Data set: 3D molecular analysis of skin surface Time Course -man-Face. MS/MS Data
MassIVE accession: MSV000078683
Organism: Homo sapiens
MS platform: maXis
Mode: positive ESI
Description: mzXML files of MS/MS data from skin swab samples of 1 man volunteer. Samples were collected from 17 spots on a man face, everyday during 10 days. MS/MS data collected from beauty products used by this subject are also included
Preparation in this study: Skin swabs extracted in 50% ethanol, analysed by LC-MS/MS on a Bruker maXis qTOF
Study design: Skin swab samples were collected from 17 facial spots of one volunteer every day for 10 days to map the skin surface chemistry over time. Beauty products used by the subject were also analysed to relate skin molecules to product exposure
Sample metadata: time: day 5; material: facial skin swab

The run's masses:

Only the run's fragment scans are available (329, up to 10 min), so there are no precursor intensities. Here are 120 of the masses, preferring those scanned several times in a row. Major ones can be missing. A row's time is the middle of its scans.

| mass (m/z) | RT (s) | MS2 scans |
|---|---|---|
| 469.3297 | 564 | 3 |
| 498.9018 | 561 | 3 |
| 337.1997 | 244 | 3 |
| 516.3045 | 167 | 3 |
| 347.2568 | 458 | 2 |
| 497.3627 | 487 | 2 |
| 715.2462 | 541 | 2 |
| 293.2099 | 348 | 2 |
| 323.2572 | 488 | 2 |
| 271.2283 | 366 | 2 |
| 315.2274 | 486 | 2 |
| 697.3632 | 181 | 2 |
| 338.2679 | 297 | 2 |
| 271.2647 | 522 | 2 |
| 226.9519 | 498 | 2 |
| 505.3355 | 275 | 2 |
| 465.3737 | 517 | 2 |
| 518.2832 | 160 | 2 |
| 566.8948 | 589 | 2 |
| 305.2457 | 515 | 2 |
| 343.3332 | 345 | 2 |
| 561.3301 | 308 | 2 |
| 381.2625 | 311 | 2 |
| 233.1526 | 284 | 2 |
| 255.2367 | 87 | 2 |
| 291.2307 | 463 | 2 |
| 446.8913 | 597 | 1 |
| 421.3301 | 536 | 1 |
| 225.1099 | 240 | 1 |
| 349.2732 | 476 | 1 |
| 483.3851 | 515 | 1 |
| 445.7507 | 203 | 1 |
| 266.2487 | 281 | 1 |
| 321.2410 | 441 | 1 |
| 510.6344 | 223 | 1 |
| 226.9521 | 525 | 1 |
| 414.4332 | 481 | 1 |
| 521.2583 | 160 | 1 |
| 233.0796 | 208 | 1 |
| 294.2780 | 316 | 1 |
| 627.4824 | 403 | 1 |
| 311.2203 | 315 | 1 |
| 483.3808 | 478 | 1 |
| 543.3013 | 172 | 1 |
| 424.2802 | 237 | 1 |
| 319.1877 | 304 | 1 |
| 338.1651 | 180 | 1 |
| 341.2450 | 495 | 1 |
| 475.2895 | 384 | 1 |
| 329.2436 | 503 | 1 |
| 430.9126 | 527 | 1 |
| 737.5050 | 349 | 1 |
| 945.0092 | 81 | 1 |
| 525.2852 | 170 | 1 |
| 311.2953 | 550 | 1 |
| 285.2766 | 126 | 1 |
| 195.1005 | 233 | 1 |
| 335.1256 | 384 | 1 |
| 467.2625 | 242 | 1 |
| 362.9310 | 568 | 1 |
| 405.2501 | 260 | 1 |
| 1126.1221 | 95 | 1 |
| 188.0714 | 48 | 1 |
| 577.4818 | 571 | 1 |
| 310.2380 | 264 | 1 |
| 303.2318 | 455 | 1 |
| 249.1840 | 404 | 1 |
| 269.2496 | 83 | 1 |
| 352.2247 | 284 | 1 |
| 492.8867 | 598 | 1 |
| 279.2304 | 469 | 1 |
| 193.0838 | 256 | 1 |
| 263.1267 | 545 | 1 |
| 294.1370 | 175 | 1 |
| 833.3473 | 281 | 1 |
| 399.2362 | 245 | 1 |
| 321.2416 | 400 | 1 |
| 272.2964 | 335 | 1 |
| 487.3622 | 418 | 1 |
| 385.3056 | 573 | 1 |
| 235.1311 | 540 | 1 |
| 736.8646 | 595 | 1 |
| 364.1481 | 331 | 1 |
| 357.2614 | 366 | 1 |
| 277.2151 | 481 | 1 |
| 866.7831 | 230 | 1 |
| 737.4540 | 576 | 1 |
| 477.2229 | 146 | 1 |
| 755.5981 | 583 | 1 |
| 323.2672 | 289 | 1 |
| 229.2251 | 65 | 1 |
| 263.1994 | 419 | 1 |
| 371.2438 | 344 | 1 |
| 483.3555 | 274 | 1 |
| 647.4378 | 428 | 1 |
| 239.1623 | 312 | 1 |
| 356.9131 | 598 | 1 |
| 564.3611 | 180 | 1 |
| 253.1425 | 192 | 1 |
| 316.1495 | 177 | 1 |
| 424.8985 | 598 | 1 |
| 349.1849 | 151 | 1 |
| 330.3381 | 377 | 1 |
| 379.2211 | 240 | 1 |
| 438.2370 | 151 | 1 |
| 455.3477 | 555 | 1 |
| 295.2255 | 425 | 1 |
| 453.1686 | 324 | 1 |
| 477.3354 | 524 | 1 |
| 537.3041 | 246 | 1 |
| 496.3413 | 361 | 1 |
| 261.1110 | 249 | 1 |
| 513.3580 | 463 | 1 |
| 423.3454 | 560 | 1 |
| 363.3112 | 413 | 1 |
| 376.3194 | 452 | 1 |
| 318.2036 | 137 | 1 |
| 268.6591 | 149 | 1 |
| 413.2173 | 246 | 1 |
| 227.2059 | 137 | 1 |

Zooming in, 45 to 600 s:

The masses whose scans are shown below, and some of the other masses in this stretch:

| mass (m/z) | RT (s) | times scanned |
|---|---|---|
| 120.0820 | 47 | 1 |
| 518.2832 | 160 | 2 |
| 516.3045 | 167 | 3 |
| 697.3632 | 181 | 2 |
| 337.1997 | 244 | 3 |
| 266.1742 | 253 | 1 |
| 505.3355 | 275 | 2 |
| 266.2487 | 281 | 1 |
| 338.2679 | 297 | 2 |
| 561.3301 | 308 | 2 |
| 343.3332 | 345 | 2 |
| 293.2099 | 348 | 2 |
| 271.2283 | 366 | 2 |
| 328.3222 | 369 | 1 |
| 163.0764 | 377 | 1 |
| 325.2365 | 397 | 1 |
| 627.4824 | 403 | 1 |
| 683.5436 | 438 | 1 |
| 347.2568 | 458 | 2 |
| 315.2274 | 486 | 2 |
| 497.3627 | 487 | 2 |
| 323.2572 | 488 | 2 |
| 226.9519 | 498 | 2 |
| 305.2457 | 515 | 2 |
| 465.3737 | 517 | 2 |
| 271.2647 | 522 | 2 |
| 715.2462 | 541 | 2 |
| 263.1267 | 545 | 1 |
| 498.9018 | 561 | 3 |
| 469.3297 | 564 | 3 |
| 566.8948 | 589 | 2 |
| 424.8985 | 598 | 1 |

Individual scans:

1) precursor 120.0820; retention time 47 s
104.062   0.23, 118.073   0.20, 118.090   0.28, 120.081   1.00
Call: Best ion formula, uncertain: C8H10N+. Possibly formed in the source.

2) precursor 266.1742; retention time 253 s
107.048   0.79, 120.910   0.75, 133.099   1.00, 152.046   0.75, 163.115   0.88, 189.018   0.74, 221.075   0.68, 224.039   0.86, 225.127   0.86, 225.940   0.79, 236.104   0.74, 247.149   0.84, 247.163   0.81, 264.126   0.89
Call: Best ion formula, uncertain: C13H25NNaO3+. Another ion of the same compound would help confirm this. Some main peaks are unassigned, so the spectrum may be mixed.

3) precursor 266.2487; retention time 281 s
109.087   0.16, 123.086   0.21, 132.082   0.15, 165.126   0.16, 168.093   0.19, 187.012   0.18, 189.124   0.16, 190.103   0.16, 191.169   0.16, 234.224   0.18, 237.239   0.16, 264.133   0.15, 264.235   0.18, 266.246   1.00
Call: Best ion formula, uncertain: C17H32NO+. Another ion of the same compound would help confirm this. Some main peaks are unassigned, so the spectrum may be mixed.

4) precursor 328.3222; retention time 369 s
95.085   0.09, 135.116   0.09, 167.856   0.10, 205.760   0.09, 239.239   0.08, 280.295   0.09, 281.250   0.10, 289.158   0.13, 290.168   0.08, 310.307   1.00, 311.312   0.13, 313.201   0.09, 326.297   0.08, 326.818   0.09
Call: Composition C20H42NO2+; not identified further.
Possible structures for C20H41NO2 [M+H]+ (probability): NAE 18:0, CCCCCCCCCCCCCCCCCC(=O)NCCO (7%) | N,N-Dimethylsphingosine, CCCCCCCCCCCCCC=CC(O)C(CO)N(C)C (4%) | 6-(tetradecylamino)hexanoic acid, CCCCCCCCCCCCCCNCCCCCC(=O)O (3%) | something else (86%)
Fragment ions: 310.307 C20H40NO+ loss of H2O | 135.116 C10H15+ | 95.085 C7H11+

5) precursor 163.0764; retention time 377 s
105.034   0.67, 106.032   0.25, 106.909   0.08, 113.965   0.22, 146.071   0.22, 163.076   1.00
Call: Best ion formula, uncertain: C10H11O2+.

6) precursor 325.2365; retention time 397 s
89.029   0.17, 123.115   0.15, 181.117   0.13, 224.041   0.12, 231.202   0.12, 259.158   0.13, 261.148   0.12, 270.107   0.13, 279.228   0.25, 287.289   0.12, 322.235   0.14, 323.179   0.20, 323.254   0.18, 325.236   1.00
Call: Best ion formula, uncertain: C17H34NaO4+. Another ion of the same compound would help confirm this.

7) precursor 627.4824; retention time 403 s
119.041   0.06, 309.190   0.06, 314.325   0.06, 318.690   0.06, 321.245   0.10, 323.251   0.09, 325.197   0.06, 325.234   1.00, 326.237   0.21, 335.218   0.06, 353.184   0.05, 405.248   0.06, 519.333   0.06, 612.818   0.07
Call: Tentatively the lipid MG 14:0 (C17H34O4, [2M+Na]+). Another ion of the same compound would help confirm this.
Fragment ions: 321.245 C20H33O3+ | 309.190 C14H29O7+

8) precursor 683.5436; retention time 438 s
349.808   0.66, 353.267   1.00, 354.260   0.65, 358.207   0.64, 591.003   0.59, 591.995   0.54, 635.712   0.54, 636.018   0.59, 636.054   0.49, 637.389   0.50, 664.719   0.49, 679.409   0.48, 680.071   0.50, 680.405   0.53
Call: Best ion formula, uncertain: C38H76NaO8+. Another ion of the same compound would help confirm this. Some main peaks are unassigned, so the spectrum may be mixed.

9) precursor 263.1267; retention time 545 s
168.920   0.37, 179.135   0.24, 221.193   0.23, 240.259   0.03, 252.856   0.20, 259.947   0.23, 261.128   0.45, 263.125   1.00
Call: Best ion formula, uncertain: C14H16N4Na+.

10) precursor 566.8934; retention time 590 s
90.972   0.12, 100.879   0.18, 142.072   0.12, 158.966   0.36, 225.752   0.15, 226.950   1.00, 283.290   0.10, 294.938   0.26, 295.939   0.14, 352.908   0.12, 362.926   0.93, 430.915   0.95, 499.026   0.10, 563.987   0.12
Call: Likely salt cluster ion.

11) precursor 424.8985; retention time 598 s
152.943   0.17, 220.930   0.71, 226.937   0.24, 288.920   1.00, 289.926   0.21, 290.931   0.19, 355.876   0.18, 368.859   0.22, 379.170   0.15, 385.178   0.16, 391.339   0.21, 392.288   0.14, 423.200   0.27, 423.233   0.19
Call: Likely inorganic or metal-containing ion.

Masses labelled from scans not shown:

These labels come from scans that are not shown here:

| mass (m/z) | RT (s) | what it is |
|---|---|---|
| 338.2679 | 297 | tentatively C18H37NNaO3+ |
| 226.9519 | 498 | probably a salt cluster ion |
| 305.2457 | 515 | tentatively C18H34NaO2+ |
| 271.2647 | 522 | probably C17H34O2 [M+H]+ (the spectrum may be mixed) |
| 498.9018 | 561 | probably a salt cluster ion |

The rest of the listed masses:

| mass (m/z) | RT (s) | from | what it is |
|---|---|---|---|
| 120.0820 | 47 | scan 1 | tentatively C8H10N+ |
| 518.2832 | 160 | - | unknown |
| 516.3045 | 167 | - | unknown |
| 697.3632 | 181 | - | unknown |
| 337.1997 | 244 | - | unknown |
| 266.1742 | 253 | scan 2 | tentatively C13H25NNaO3+ (the spectrum may be mixed) |
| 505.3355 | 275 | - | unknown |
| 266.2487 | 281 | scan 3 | tentatively C17H32NO+ (the spectrum may be mixed) |
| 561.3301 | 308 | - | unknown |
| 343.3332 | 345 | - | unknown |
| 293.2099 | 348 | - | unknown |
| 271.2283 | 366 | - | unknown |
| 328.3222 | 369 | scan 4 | C20H42NO2+ |
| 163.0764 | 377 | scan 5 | tentatively C10H11O2+ |
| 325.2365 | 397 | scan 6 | tentatively C17H34NaO4+ |
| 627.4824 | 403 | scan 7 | tentatively MG 14:0, C17H34O4 [2M+Na]+ |
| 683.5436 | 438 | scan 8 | tentatively C38H76NaO8+ (the spectrum may be mixed) |
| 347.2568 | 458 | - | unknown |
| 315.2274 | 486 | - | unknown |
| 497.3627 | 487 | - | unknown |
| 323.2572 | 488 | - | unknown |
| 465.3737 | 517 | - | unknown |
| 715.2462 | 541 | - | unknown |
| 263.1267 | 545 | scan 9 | tentatively C14H16N4Na+ |
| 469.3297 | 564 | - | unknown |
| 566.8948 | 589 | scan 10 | probably a salt cluster ion |
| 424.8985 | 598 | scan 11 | probably an inorganic or metal-containing ion |